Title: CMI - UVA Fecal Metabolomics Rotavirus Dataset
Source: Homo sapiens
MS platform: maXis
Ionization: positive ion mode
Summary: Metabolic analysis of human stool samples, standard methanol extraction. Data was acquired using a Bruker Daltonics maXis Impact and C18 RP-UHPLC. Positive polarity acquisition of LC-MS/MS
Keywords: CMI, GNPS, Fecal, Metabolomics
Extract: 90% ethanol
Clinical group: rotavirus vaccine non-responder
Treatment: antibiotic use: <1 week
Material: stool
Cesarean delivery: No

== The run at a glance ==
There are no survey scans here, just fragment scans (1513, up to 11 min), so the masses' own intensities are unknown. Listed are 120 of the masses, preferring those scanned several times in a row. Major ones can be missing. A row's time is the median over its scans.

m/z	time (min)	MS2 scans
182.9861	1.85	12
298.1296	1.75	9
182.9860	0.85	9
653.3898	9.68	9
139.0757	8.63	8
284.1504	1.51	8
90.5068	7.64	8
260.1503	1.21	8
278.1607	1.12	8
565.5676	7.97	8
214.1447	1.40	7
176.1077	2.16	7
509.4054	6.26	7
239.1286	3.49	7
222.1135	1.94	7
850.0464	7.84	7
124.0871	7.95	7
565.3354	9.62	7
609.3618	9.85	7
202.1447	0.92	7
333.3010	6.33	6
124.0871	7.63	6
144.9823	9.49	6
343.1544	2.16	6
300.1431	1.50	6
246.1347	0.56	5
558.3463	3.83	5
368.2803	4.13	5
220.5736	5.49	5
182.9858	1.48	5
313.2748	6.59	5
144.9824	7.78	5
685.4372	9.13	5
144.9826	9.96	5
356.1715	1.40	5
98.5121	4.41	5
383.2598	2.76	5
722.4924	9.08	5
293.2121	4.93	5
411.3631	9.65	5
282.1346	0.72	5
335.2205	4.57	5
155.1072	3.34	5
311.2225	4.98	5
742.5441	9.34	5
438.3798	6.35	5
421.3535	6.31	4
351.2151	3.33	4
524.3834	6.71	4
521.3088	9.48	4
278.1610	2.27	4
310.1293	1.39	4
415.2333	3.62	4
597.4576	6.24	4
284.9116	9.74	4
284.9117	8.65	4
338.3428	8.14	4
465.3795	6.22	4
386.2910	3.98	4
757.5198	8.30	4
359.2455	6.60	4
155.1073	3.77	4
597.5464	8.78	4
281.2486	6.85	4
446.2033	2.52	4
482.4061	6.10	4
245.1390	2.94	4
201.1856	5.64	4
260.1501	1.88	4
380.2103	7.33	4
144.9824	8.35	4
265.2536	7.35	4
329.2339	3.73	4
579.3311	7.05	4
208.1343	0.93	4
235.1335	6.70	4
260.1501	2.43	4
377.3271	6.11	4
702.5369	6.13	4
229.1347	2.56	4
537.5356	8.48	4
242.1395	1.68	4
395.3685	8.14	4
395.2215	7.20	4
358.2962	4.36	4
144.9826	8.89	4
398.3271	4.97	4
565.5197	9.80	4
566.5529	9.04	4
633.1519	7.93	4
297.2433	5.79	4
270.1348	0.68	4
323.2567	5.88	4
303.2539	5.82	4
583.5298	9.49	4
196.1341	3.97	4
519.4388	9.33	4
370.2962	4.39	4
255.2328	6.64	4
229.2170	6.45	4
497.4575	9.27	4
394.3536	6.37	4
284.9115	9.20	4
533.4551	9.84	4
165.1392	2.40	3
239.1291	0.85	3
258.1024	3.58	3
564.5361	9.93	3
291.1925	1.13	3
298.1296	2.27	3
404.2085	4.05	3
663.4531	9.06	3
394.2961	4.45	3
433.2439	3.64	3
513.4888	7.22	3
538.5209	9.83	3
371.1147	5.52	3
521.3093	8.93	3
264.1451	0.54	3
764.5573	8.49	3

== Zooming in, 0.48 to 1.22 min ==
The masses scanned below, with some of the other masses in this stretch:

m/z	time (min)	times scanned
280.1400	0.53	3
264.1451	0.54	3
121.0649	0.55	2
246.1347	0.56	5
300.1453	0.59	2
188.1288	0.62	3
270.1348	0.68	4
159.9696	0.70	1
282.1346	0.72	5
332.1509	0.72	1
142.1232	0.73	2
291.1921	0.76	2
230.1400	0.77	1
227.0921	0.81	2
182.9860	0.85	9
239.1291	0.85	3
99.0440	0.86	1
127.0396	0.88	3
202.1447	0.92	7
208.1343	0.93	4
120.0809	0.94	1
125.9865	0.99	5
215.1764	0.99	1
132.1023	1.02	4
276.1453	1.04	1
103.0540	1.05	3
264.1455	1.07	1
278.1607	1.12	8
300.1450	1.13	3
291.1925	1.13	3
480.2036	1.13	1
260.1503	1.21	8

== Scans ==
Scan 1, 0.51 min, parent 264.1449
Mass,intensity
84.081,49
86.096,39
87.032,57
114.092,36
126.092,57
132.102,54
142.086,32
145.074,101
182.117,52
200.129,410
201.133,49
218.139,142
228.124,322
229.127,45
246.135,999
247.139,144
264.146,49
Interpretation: Likely formula C11H21NO6 ([M+H]+, ion C11H22NO6+).
Structure candidates for C11H21NO6 [M+H]+, most likely first: 19% CC(C)CC(NCC(=O)C(O)C(O)CO)C(=O)O | 11% CC(C)CC(NCC1(O)OCC(O)C1O)C(=O)O (in silico) | 4% CCC(C)C(NCC(=O)C(O)C(O)CO)C(=O)O | 66% not listed
Peaks: 264.146 C11H22NO6+ (precursor) | 246.135 C11H20NO5+ | 228.124 C11H18NO4+ | 218.139 C10H20NO4+ | 200.129 C10H18NO3+ | 182.117 C10H16NO2+ | 132.102 C6H14NO2+ | 126.092 C7H12NO+ | 84.081 C5H10N+

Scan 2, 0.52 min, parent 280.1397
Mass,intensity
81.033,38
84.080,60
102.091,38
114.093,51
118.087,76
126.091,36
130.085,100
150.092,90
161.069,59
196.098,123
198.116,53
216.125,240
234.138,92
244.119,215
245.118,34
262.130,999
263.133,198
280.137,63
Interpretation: Likely formula C11H21NO7 ([M+H]+, ion C11H22NO7+).
Structure candidates for C11H21NO7 [M+H]+, most likely first: 15% N-(1-Deoxy-1-fructosyl)valine, CC(C)C(NCC1(O)OC(CO)C(O)C1O)C(=O)O | 8% CC(C)C(NCC(=O)C(O)C(O)C(O)CO)C(=O)O | 7% N-(1-deoxy-fructopyranos-1-yl)-valine betaine, CC(C)C(NCC1(O)OCC(O)C(O)C1O)C(=O)O | 70% not listed
Peaks: 280.137 C11H22NO7+ (precursor) | 262.130 C11H20NO6+ | 244.119 C11H18NO5+ | 196.098 C10H14NO3+ | 150.092 C9H12NO+ | 84.080 C5H10N+

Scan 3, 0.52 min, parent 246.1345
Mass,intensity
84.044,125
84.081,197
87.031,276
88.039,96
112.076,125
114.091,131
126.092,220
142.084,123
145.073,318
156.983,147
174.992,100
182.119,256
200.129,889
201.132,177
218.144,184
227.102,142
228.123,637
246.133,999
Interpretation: Comes out with scan 1, and together they fit one molecule, C11H21NO6, as [M+H]+ there and [M+H-H2O]+ here. That would make the ion C11H20NO5+.
Peaks: 246.133 C11H20NO5+ (precursor) | 228.123 C11H18NO4+ | 200.129 C10H18NO3+ | 126.092 C7H12NO+ | 114.091 C6H12NO+ | 112.076 C6H10NO+ | 88.039 C3H6NO2+ | 84.081 C5H10N+ | 84.044 C4H6NO+

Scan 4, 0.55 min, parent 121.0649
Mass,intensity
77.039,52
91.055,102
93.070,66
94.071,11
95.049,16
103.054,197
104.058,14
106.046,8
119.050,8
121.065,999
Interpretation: The ion is C8H9O+.
Peaks: 121.065 C8H9O+ (precursor) | 103.054 C8H7+ | 95.049 C6H7O+ | 93.070 C7H9+ | 91.055 C7H7+ | 77.039 C6H5+

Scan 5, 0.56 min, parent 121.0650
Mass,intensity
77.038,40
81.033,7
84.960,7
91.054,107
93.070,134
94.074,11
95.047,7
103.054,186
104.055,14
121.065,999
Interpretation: The ion is C8H9O+.
Peaks: 121.065 C8H9O+ (precursor) | 103.054 C8H7+ | 93.070 C7H9+ | 91.054 C7H7+ | 77.038 C6H5+

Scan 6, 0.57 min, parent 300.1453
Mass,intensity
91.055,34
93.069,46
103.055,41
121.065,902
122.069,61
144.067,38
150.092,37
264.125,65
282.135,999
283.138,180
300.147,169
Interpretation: Likely formula C14H21NO6 ([M+H]+, ion C14H22NO6+).
Structure candidates for C14H21NO6 [M+H]+, most likely first: 6% Oc1ccc(CCNCC2(O)OCC(O)C(O)C2O)cc1 (in silico) | 5% OCC1OC(O)(CNCCc2ccc(O)cc2)C(O)C1O (in silico) | 89% not listed
Peaks: 300.147 C14H22NO6+ (precursor) | 282.135 C14H20NO5+ | 121.065 C8H9O+ | 103.055 C8H7+

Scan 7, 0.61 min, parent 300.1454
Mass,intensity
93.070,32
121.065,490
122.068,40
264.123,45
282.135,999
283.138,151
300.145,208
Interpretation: Likely formula C14H21NO6 ([M+H]+, ion C14H22NO6+).
Structure candidates for C14H21NO6 [M+H]+, most likely first: 6% Oc1ccc(CCNCC2(O)OCC(O)C(O)C2O)cc1 (in silico) | 5% OCC1OC(O)(CNCCc2ccc(O)cc2)C(O)C1O (in silico) | 89% not listed
Peaks: 300.145 C14H22NO6+ (precursor) | 282.135 C14H20NO5+ | 264.123 C14H18NO4+ | 121.065 C8H9O+

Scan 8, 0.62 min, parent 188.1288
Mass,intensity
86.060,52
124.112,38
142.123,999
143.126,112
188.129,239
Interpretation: Likely formula C9H17NO3 ([M+H]+, ion C9H18NO3+).
Structure candidates for C9H17NO3 [M+H]+, most likely first: 7% 1-butyl-4-hydroxypyrrolidine-2-carboxylic acid, CCCCN1CC(O)CC1C(=O)O | 7% 4-methyl-2-(2-oxopropylamino)pentanoic acid, CC(=O)CNC(CC(C)C)C(=O)O | 5% 4-hydroxy-1-(2-methylpropyl)pyrrolidine-2-carboxylic acid, CC(C)CN1CC(O)CC1C(=O)O | 81% not listed
Peaks: 188.129 C9H18NO3+ (precursor) | 142.123 C8H16NO+ | 86.060 C4H8NO+

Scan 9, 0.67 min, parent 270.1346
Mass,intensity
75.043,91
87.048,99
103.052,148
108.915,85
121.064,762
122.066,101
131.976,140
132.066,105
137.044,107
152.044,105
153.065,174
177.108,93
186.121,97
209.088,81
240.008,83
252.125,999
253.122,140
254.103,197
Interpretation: Ion formula probably C13H20NO5+.

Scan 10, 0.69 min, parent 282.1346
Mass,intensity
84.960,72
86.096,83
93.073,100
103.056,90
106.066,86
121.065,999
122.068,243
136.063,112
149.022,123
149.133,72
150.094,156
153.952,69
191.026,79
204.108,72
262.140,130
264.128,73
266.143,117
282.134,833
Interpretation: The ion is C14H20NO5+.
Peaks: 282.134 C14H20NO5+ (precursor) | 149.133 C11H17+ | 121.065 C8H9O+ | 106.066 C7H8N+ | 86.096 C5H12N+

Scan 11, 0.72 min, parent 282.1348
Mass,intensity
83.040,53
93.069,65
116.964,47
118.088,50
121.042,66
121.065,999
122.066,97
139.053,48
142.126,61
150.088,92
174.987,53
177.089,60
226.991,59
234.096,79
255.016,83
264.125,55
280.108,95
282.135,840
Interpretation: The ion is C14H20NO5+.
Peaks: 282.135 C14H20NO5+ (precursor) | 121.065 C8H9O+ | 93.069 C7H9+

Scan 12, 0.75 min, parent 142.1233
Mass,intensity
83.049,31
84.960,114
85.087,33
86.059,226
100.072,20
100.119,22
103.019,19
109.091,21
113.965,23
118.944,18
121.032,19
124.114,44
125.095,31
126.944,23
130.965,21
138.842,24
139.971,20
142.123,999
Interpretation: The ion is C8H16NO+.
Peaks: 142.123 C8H16NO+ (precursor) | 125.095 C8H13O+ | 86.059 C4H8NO+ | 83.049 C5H7O+

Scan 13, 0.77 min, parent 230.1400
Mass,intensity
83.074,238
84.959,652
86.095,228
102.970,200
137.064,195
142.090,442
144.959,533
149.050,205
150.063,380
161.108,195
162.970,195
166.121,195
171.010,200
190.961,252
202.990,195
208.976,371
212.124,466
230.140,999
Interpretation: Ion formula probably C11H20NO4+. This scan alone may not settle the call. Some main peaks are unassigned, so the spectrum may be mixed.

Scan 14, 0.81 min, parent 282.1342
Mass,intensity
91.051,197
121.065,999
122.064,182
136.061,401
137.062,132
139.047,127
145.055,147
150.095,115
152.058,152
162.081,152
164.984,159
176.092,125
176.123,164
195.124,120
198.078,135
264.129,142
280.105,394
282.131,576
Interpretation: Low-mass fragments fit 121.065 C8H9O+.

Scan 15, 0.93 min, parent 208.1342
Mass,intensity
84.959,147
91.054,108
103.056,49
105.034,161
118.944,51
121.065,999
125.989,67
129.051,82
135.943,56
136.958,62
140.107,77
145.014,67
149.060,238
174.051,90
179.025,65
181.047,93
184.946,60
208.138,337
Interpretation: The ion is C12H18NO2+.
Peaks: 149.060 C9H9O2+ | 140.107 C8H14NO+ | 121.065 C8H9O+ | 105.034 C7H5O+ | 91.054 C7H7+

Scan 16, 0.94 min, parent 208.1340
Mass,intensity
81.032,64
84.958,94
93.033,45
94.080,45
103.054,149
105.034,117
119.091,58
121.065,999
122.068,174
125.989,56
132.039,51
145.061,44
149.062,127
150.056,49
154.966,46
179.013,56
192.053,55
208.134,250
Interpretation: The ion is C12H18NO2+.
Peaks: 208.134 C12H18NO2+ (precursor) | 121.065 C8H9O+ | 105.034 C7H5O+ | 103.054 C8H7+ | 93.033 C6H5O+

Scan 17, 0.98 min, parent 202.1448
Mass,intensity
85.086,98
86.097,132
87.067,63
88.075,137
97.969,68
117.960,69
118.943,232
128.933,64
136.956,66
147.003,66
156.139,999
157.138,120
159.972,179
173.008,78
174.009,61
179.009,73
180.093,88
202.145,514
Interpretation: The ion is C10H20NO3+.
Peaks: 202.145 C10H20NO3+ (precursor) | 156.139 C9H18NO+ | 88.075 C4H10NO+ | 86.097 C5H12N+

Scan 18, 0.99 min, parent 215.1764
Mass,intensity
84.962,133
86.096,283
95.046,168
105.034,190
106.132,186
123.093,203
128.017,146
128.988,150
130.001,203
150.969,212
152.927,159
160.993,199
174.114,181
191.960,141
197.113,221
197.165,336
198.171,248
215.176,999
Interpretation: Precursor loses H2O to 197.165.

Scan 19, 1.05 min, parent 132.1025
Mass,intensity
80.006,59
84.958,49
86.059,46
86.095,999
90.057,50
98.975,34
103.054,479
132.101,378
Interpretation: The ion is C6H14NO2+. This scan alone may not settle the call.

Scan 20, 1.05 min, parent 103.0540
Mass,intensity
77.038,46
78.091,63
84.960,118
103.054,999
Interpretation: Ion formula probably C8H7+. This scan alone may not settle the call.

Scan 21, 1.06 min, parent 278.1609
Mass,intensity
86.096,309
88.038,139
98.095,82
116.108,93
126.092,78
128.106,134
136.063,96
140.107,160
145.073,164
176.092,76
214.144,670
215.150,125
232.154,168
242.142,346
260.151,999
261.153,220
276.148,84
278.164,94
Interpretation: Likely formula C12H23NO6 ([M+H]+, ion C12H24NO6+).

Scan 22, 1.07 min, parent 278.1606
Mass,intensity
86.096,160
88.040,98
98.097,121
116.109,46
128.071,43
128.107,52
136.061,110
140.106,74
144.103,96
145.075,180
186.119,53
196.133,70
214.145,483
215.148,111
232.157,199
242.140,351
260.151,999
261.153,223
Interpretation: Likely formula C12H23NO6 ([M+H]+, ion C12H24NO6+).

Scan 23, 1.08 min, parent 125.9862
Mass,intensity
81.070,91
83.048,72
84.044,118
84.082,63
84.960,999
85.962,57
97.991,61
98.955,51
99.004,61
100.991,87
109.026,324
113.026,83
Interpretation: Reads as inorganic or metal-containing ion.

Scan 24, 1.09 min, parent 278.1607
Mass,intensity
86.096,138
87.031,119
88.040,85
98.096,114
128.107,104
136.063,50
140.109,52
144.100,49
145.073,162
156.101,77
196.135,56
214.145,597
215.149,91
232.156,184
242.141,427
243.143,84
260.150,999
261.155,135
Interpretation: Likely formula C12H23NO6 ([M+H]+, ion C12H24NO6+).
Peaks: 260.150 C12H22NO5+ | 214.145 C11H20NO3+ | 128.107 C7H14NO+ | 98.096 C6H12N+ | 88.040 C3H6NO2+ | 86.096 C5H12N+

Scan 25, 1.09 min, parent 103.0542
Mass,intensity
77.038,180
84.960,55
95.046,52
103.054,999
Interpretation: The ion is C8H7+. This scan alone may not settle the call.

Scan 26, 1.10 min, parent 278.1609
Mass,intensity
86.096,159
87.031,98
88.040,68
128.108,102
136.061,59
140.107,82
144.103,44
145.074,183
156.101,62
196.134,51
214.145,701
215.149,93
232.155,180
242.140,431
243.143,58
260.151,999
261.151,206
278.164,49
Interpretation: Likely formula C12H23NO6 ([M+H]+, ion C12H24NO6+).
Peaks: 260.151 C12H22NO5+ | 242.140 C12H20NO4+ | 232.155 C11H22NO4+ | 214.145 C11H20NO3+ | 196.134 C11H18NO2+ | 156.101 C8H14NO2+ | 144.103 C7H14NO2+ | 140.107 C8H14NO+ | 136.061 C4H10NO4+ | 128.108 C7H14NO+ | 88.040 C3H6NO2+ | 86.096 C5H12N+

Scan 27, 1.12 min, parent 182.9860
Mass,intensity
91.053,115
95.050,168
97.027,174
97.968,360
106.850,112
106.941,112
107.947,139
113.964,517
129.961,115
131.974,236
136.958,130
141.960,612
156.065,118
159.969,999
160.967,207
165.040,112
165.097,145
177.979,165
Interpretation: Reads as inorganic or metal-containing ion.

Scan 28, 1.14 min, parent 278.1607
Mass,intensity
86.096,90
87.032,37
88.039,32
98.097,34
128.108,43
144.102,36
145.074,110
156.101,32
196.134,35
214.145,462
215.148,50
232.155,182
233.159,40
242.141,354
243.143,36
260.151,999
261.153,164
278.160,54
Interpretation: Likely formula C12H23NO6 ([M+H]+, ion C12H24NO6+).

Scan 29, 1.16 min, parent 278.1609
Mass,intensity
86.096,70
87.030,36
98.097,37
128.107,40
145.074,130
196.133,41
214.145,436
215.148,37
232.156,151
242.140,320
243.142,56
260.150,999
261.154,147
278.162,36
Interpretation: Likely formula C12H23NO6 ([M+H]+, ion C12H24NO6+).
Peaks: 278.162 C12H24NO6+ (precursor) | 260.150 C12H22NO5+ | 242.140 C12H20NO4+ | 196.133 C11H18NO2+ | 86.096 C5H12N+

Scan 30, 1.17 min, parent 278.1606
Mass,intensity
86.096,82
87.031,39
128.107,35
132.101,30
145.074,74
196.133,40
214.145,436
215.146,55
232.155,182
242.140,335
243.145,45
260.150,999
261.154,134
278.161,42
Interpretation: Likely formula C12H23NO6 ([M+H]+, ion C12H24NO6+).
Peaks: 278.161 C12H24NO6+ (precursor) | 260.150 C12H22NO5+ | 242.140 C12H20NO4+ | 232.155 C11H22NO4+ | 214.145 C11H20NO3+ | 196.133 C11H18NO2+ | 86.096 C5H12N+

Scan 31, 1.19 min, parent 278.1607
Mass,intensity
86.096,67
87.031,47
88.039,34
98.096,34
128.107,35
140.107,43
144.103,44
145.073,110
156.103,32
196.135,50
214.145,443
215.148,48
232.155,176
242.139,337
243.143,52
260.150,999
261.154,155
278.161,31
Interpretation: Likely formula C12H23NO6 ([M+H]+, ion C12H24NO6+).
Peaks: 278.161 C12H24NO6+ (precursor) | 260.150 C12H22NO5+ | 242.139 C12H20NO4+ | 232.155 C11H22NO4+ | 214.145 C11H20NO3+ | 196.135 C11H18NO2+ | 144.103 C7H14NO2+ | 140.107 C8H14NO+ | 86.096 C5H12N+

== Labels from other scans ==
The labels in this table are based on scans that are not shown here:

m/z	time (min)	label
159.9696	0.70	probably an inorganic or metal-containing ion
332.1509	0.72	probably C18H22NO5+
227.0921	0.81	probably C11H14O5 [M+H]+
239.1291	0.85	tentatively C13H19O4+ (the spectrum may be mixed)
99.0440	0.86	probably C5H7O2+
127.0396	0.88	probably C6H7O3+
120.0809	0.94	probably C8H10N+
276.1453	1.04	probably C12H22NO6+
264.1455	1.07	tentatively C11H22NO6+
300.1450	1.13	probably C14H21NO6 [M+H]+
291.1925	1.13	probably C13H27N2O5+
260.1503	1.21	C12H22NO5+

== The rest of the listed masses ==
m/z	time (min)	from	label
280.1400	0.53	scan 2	probably C11H21NO7 [M+H]+
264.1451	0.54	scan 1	probably C11H21NO6 [M+H]+
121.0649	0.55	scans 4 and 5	C8H9O+
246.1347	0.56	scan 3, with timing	probably [M+H-H2O]+ of the molecule that gives 264.1451 (C11H21NO6)
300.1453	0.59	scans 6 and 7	probably C14H21NO6 [M+H]+
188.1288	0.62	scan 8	probably C9H17NO3 [M+H]+
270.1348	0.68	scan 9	tentatively C13H20NO5+
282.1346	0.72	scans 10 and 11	C14H20NO5+
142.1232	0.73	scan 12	C8H16NO+
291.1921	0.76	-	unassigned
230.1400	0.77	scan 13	tentatively C11H20NO4+ (the spectrum may be mixed)
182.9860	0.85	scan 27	probably an inorganic or metal-containing ion
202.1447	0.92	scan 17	C10H20NO3+
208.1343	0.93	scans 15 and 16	C12H18NO2+
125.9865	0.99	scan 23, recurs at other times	probably an inorganic or metal-containing ion (perhaps background, or a peak's tail)
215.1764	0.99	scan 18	unassigned
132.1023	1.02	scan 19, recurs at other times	probably C6H14NO2+ (perhaps background, or a peak's tail)
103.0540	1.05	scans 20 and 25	tentatively C8H7+
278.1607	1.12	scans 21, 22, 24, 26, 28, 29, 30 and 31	probably C12H23NO6 [M+H]+
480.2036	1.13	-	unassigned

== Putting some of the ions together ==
- At 0.54 min, 2 masses probably come from one molecule, C11H21NO6: 264.1451 [M+H]+ and 246.1347 [M+H-H2O]+.